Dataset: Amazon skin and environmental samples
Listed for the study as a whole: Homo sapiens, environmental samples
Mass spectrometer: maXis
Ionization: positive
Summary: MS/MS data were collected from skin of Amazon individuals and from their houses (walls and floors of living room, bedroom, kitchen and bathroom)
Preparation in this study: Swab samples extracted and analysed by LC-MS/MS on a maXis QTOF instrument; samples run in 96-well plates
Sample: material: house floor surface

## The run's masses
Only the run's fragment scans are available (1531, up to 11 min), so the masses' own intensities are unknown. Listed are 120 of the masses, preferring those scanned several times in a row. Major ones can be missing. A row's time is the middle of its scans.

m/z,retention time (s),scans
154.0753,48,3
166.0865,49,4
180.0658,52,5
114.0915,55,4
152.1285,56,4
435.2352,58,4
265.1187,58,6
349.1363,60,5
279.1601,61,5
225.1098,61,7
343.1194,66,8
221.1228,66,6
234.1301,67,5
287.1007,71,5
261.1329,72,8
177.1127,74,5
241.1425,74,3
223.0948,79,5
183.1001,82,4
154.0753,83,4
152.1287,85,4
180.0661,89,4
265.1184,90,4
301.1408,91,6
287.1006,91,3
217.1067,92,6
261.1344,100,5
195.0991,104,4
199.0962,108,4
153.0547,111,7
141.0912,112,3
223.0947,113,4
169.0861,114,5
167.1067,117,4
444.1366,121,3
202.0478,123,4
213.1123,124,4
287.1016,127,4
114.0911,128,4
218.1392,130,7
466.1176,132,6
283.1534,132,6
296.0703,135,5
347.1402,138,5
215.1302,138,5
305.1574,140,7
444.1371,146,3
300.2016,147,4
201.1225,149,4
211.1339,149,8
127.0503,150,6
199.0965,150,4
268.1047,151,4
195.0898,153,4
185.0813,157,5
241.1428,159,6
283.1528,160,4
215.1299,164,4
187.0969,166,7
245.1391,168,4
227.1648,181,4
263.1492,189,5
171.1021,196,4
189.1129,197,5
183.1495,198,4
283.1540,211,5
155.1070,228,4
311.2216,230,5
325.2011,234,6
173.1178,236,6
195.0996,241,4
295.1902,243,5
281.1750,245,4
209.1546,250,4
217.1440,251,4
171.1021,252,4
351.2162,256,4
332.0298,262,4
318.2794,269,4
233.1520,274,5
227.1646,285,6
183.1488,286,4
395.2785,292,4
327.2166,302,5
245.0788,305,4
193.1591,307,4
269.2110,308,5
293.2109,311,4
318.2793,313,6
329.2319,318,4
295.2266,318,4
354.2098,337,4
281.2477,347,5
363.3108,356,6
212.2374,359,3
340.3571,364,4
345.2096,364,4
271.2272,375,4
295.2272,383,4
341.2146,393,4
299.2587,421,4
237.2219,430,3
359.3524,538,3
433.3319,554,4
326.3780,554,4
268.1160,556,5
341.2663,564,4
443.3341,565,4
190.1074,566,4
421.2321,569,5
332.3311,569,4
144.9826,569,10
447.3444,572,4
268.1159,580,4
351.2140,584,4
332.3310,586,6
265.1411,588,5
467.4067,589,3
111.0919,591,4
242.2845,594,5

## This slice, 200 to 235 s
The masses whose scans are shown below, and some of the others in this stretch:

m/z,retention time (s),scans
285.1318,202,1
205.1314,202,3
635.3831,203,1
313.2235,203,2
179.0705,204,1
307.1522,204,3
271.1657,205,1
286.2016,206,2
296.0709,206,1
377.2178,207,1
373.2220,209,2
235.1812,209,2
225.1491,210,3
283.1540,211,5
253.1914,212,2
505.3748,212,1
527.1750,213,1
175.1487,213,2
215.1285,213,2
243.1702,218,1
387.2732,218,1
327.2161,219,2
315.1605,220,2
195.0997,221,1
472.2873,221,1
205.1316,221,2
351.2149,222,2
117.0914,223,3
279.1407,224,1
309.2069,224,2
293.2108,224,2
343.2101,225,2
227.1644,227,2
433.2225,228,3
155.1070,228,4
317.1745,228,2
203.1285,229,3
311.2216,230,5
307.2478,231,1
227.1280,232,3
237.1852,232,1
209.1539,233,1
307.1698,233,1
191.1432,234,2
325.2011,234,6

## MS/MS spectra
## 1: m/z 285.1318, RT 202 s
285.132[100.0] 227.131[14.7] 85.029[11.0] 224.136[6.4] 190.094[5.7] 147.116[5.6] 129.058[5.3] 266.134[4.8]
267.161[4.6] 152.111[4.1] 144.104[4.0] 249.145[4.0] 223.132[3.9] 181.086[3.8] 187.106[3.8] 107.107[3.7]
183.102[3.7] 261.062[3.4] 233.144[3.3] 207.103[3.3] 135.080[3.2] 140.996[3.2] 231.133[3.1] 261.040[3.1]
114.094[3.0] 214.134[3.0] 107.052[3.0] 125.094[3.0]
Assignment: Best ion formula, uncertain: C12H22NaO6+. Another ion of the same compound would help confirm this.

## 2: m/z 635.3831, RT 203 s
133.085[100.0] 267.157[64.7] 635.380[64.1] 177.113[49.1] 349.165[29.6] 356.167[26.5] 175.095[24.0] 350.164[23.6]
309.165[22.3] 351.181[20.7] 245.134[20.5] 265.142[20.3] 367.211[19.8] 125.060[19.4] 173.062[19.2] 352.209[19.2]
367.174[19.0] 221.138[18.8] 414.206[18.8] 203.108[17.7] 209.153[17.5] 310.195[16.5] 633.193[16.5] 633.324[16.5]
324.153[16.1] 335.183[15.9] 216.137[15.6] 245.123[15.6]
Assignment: [M+H]+ of C28H58O15, probably HO-PEG14-OH, OCCOCCOCCOCCOCCOCCOCCOCCOCCOCCOCCOCCOCCOCCO. (p = 0.85).
Candidates for C28H58O15 [M+H]+, with the chance of each:
  0.85 HO-PEG14-OH, OCCOCCOCCOCCOCCOCCOCCOCCOCCOCCOCCOCCOCCOCCO
  0.15 none of these
Peak assignments:
  125.060 = C7H9O2+
  133.085 = C6H13O3+ (piece *CCOCCOCCO)
  177.113 = C8H17O4+ (piece *CCOCCOCCOCCO)
  209.153 = C13H21O2+
  221.138 = C10H21O5+ (piece *CCOCCOCCOCCOCCO)
  245.134 = C19H17+
  265.142 = C15H21O4+
  267.157 = C15H23O4+
  309.165 = C24H21+
  349.165 = C19H25O6+
  635.380 = C28H59O15+ precursor

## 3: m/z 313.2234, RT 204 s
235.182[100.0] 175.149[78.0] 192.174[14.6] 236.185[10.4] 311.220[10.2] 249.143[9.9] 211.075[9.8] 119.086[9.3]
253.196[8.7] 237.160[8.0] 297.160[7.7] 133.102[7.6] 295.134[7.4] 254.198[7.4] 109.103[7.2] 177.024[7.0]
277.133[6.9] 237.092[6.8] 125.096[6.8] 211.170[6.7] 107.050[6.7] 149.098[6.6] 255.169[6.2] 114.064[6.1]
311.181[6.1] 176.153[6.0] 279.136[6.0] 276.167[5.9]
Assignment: Tentative formulas, best first: C15H29N4O3+ 0.81. Top candidate: [M+H]+ of C15H28N4O3. Assuming C15H29N4O3+: peaks explained: 255.169 C13H23N2O3+, 237.160 C13H21N2O2+, 235.182 C14H23N2O+, 211.170 C13H23O2+, 192.174 C13H22N+, 175.149 C13H19+, 133.102 C10H13+, 125.096 C8H13O+, 119.086 C9H11+, 107.050 C7H7O+.

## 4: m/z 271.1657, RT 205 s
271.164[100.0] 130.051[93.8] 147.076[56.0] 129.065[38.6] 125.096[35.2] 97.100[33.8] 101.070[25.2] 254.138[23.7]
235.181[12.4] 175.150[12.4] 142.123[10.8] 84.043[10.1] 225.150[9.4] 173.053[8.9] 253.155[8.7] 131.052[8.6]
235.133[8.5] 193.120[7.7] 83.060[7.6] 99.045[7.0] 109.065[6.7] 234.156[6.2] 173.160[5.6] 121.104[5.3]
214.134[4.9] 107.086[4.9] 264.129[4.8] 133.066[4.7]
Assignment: Composition C13H23N2O4+; not identified further. (p = 1.00). Class: Carboxylic acids and derivatives.
Peak assignments:
  83.060 = C4H7N2+
  97.100 = C7H13+
  99.045 = C5H7O2+
  107.086 = C8H11+
  109.065 = C7H9O+
  125.096 = C8H13O+
  129.065 = C5H9N2O2+
  130.051 = C5H8NO3+
  133.066 = C9H9O+
  142.123 = C8H16NO+
  147.076 = C5H11N2O3+
  253.155 = C13H21N2O3+ loss of H2O
  254.138 = C13H20NO4+ loss of NH3
  271.164 = C13H23N2O4+ precursor

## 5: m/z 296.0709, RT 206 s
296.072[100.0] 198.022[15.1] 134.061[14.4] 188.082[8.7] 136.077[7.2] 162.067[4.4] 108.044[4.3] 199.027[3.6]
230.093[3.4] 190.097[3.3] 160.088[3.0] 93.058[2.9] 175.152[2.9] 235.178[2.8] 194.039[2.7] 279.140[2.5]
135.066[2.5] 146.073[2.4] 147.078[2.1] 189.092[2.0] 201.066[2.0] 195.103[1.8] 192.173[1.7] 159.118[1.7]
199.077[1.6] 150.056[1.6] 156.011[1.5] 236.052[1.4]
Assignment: Level 3: C12H13N3O4S | [M+H]+ | Acetyl-sulfamethoxazole or isomer | CC(=O)Nc1ccc(S(=O)(=O)Nc2cc(C)on2)cc1. Class: Benzene and substituted derivatives.
Peak assignments:
  93.058 = C6H7N+•
  108.044 = C6H6NO+
  134.061 = C8H8NO+
  136.077 = C8H10NO+
  146.073 = C10H10O+•
  147.078 = C8H9N3+•
  150.056 = C8H8NO2+
  156.011 = C6H6NO2S+
  160.088 = C9H10N3+
  162.067 = C10H10O2+•
  188.082 = C10H10N3O+
  190.097 = C10H12N3O+
  194.039 = C8H8N3OS+
  198.022 = C8H8NO3S+ loss of C4H6N2O
  201.066 = C11H9N2O2+ loss of CH5NO2S
  230.093 = C12H12N3O2+ loss of H2O2S
  296.072 = C12H14N3O4S+ precursor

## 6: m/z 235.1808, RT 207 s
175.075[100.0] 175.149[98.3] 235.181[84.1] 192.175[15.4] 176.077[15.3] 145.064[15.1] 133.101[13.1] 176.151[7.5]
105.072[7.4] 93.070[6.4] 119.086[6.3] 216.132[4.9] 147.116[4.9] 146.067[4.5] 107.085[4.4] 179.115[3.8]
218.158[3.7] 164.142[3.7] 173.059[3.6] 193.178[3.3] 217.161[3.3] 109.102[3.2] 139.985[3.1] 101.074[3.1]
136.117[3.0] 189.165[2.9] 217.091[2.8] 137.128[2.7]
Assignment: Best ion formula, uncertain: C14H23N2O+.

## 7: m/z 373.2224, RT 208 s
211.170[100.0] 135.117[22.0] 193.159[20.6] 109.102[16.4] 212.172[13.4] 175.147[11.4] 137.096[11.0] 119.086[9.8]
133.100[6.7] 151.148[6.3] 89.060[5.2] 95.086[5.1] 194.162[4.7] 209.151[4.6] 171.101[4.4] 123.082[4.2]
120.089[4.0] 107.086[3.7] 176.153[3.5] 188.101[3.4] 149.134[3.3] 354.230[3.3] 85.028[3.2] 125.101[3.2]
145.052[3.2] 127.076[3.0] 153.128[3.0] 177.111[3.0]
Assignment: [M+H]+ of C19H32O7; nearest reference C(CC(C)OC1OC(CO)C(O)C(O)C1O)C1=C(C)CC(=O)CC1(C)C, or a close isomer. The isomer 3,5,5-Trimethyl-4-[3-(beta-D-glucopyranosyloxy)butyl]-2-cyclohexene-1-one (CC1=CC(=O)CC(C)(C)C1CCC(C)OC1OC(CO)C(O)C(O)C1O) fits about as well.
Peak assignments:
  85.028 = C4H5O2+
  95.086 = C7H11+
  107.086 = C8H11+
  109.102 = C8H13+
  119.086 = C9H11+
  135.117 = C10H15+
  137.096 = C9H13O+
  151.148 = C11H19+
  153.128 = C10H17O+
  175.147 = C13H19+
  193.159 = C13H21O+
  211.170 = C13H23O2+

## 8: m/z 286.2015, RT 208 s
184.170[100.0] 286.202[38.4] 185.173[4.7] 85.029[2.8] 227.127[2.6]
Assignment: Composition C15H28NO4+; not identified further. (p = 0.93). Class: Fatty Acyls. This scan alone may not settle the call.
Peak assignments:
  184.170 = C11H22NO+
  286.202 = C15H28NO4+ precursor

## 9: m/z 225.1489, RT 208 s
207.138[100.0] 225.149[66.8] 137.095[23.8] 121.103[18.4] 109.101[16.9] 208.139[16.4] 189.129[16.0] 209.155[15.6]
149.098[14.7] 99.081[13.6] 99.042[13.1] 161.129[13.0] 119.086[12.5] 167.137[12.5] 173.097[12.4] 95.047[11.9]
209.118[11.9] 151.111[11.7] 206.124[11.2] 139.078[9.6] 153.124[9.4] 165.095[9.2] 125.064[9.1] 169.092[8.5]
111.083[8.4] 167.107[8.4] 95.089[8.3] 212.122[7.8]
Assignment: Composition C13H21O3+; not identified further. (p = 0.99).
Peak assignments:
  99.081 = C6H11O+
  109.101 = C8H13+
  119.086 = C9H11+
  137.095 = C9H13O+ loss of C4H8O2
  151.111 = C10H15O+ loss of C3H6O2
  167.107 = C10H15O2+ loss of C3H6O
  173.097 = C12H13O+
  207.138 = C13H19O2+ loss of H2O
  209.118 = C12H17O3+ loss of CH4
  225.149 = C13H21O3+ precursor

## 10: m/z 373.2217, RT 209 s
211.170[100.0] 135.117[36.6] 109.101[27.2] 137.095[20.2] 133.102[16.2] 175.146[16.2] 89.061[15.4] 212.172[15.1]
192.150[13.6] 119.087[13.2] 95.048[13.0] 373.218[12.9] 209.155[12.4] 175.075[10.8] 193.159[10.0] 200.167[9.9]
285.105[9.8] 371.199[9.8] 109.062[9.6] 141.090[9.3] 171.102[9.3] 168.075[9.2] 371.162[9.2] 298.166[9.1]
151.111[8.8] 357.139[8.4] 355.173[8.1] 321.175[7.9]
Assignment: Likely formula C19H32O7 ([M+H]+, ion C19H33O7+). (p = 0.93).
Peak assignments:
  95.048 = C6H7O+
  109.101 = C8H13+
  133.102 = C10H13+
  135.117 = C10H15+
  137.095 = C9H13O+
  141.090 = C8H13O2+
  151.111 = C10H15O+
  171.102 = C9H15O3+
  175.075 = C11H11O2+
  192.150 = C13H20O+•
  193.159 = C13H21O+
  211.170 = C13H23O2+
  373.218 = C19H33O7+ precursor

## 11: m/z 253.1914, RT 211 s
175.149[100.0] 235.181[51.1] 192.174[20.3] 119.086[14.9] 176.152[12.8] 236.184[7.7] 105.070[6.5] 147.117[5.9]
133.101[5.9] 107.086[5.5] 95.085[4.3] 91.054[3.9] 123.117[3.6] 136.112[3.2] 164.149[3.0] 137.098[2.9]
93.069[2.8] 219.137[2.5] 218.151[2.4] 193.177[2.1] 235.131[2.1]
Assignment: Composition C14H25N2O2+; not identified further. (p = 0.99).
Peak assignments:
  95.085 = C7H11+
  105.070 = C8H9+
  107.086 = C8H11+
  119.086 = C9H11+
  133.101 = C10H13+
  147.117 = C11H15+
  175.149 = C13H19+ loss of CH6N2O2
  192.174 = C13H22N+ loss of CH3NO2
  235.181 = C14H23N2O+ loss of H2O

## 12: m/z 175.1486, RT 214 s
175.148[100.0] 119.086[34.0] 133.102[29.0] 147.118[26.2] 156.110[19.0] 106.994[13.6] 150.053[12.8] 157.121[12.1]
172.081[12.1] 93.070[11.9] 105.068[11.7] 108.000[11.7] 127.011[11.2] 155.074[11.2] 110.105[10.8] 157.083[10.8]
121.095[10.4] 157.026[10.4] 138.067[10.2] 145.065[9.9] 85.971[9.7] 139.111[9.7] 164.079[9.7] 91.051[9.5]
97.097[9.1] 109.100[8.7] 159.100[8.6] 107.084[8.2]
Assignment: Composition C13H19+; not identified further.

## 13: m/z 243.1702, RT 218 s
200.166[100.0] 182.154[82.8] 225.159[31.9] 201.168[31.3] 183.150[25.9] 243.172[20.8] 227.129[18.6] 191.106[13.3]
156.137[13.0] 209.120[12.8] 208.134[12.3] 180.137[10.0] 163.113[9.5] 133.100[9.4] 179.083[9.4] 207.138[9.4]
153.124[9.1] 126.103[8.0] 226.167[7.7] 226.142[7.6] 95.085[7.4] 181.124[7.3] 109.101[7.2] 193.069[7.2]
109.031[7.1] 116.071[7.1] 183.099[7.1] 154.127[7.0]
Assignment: Composition C12H23N2O3+; not identified further. (p = 0.92).
Peak assignments:
  95.085 = C7H11+
  109.101 = C8H13+
  116.071 = C5H10NO2+
  163.113 = C11H15O+
  180.137 = C11H18NO+ loss of CH5NO2
  182.154 = C11H20NO+ loss of CH3NO2
  183.150 = C10H19N2O+ loss of C2H4O2
  200.166 = C11H22NO2+ loss of HNCO
  208.134 = C12H18NO2+ loss of H2O + NH3
  225.159 = C12H21N2O2+ loss of H2O
  226.142 = C12H20NO3+ loss of NH3
  243.172 = C12H23N2O3+ precursor

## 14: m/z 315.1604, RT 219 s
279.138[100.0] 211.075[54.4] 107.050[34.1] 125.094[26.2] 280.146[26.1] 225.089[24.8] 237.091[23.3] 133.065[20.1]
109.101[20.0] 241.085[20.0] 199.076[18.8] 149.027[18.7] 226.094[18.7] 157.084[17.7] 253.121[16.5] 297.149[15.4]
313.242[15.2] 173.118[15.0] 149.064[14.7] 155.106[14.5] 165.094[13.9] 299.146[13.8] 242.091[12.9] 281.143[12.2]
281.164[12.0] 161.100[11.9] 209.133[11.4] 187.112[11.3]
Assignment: Composition C19H23O4+; not identified further. (p = 0.99).
Peak assignments:
  107.050 = C7H7O+
  109.101 = C8H13+
  133.065 = C9H9O+
  155.106 = C9H15O2+
  173.118 = C9H17O3+
  187.112 = C13H15O+
  199.076 = C13H11O2+
  209.133 = C16H17+
  211.075 = C14H11O2+
  237.091 = C16H13O2+
  241.085 = C15H13O3+ loss of C4H10O
  253.121 = C17H17O2+ loss of C2H6O2
  279.138 = C19H19O2+ loss of 2 H2O
  280.146 = C19H20O2+•
  297.149 = C19H21O3+ loss of H2O

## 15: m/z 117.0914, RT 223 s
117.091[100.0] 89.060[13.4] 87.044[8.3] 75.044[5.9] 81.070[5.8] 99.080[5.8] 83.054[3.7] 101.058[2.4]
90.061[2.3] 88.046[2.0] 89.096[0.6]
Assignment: Composition C6H13O2+; not identified further. (p = 0.99). Class: Fatty Acyls.
Peak assignments:
  75.044 = C3H7O2+ loss of C3H6
  81.070 = C6H9+ loss of 2 H2O
  87.044 = C4H7O2+ loss of C2H6
  89.060 = C4H9O2+ loss of C2H4
  89.096 = C5H13O+ loss of CO
  99.080 = C6H11O+ loss of H2O
  117.091 = C6H13O2+ precursor

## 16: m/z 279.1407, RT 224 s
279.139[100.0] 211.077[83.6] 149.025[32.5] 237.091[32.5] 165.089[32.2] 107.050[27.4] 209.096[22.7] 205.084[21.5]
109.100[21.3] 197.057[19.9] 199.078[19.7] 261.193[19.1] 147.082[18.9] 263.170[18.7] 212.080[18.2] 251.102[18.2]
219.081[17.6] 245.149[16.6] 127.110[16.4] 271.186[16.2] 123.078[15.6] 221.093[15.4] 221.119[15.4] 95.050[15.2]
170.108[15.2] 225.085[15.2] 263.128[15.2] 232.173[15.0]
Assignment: Precursor loses C5H8 to 211.077. Small ions: 107.050 C7H7O+.

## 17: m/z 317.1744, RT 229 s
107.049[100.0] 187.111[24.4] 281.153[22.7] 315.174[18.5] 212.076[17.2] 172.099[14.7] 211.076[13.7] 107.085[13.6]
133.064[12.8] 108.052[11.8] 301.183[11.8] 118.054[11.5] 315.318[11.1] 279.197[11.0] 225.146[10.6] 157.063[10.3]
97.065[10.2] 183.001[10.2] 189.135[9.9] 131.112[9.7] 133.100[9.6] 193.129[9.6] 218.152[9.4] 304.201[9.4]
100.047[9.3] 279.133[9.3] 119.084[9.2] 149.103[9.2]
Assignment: Best ion formula, uncertain: C19H25O4+. (p = 0.82).
Peak assignments:
  97.065 = C6H9O+
  107.049 = C7H7O+
  107.085 = C8H11+
  133.064 = C9H9O+
  187.111 = C13H15O+
  281.153 = C19H21O2+ loss of 2 H2O

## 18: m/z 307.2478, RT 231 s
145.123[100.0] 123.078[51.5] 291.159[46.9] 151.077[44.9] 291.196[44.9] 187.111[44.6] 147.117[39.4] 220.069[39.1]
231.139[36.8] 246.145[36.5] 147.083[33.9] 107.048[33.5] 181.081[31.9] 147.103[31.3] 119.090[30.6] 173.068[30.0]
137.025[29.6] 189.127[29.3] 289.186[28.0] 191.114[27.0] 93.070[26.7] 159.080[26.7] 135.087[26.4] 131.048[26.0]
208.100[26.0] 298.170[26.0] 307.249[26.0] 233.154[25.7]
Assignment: Small ions: 145.123 C8H17O2+, 93.070 C7H9+.

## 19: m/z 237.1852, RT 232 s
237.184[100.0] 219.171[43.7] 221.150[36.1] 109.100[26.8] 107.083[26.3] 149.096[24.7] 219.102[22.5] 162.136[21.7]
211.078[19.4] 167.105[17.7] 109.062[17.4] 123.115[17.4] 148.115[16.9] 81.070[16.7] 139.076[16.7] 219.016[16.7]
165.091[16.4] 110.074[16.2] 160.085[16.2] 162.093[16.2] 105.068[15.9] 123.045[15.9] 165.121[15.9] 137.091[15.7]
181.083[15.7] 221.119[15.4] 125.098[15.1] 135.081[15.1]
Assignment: Likely formula C15H24O2 ([M+H]+, ion C15H25O2+). Much of the strong signal is not assigned to this ion.

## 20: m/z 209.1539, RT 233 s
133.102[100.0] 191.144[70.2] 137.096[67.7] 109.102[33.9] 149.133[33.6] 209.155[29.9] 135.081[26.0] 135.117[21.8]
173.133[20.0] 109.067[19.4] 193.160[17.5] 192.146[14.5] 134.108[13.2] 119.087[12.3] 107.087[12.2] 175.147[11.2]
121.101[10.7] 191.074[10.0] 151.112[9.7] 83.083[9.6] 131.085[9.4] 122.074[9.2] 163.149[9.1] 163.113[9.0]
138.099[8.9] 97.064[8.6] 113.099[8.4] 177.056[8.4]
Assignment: Composition C13H21O2+; not identified further. (p = 1.00).
Peak assignments:
  97.064 = C6H9O+
  109.102 = C8H13+
  121.101 = C9H13+ loss of C4H8O2
  131.085 = C10H11+
  133.102 = C10H13+ loss of C3H8O2
  134.108 = C10H14+•
  135.081 = C9H11O+ loss of C4H10O
  135.117 = C10H15+ loss of C3H6O2
  137.096 = C9H13O+ loss of C4H8O
  149.133 = C11H17+ loss of C2H4O2
  151.112 = C10H15O+ loss of C3H6O
  173.133 = C13H17+ loss of 2 H2O
  209.155 = C13H21O2+ precursor

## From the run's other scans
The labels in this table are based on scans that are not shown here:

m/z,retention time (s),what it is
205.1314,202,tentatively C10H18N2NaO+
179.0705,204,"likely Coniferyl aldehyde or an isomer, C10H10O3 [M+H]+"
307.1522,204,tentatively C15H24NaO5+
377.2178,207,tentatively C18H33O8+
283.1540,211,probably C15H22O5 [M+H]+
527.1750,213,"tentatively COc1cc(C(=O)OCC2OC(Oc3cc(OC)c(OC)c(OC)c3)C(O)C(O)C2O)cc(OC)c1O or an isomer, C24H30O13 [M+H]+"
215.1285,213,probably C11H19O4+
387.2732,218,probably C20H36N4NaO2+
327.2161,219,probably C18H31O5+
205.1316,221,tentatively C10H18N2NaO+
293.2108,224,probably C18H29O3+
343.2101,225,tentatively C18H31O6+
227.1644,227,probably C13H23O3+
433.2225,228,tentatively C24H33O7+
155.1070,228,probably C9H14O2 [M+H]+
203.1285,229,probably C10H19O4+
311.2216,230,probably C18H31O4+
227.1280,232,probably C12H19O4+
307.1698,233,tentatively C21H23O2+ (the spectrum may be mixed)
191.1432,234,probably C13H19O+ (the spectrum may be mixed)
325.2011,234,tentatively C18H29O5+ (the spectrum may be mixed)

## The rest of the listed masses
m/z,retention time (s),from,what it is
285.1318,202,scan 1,tentatively C12H22NaO6+
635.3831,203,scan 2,"likely HO-PEG14-OH, C28H58O15 [M+H]+, usually a lab contaminant"
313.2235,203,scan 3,not assigned
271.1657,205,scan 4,C13H23N2O4+
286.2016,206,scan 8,probably C15H28NO4+
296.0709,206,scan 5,"tentatively Acetyl-sulfamethoxazole or an isomer, C12H13N3O4S [M+H]+"
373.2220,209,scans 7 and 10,"tentatively CC1=C(CCC(C)OC2OC(CO)C(O)C(O)C2O)C(C)(C)CC(=O)C1 or an isomer, C19H32O7 [M+H]+"
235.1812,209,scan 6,tentatively C14H23N2O+
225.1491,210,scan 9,C13H21O3+
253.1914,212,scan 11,C14H25N2O2+
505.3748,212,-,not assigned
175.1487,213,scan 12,probably C13H19+
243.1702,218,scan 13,C12H23N2O3+
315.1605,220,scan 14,C19H23O4+
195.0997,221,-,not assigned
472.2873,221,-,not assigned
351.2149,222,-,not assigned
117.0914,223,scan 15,C6H13O2+
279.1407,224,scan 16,not assigned
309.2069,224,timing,probably [2M+H]+ of the molecule that gives 155.1070 (C9H14O2)
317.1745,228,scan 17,tentatively C19H25O4+
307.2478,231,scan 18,not assigned
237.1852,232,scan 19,probably C15H24O2 [M+H]+ (the spectrum may be mixed)
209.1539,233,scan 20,C13H21O2+

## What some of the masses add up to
- At 228 s, 2 masses probably come from one molecule, C9H14O2: 155.1070 [M+H]+ and 309.2069 [2M+H]+.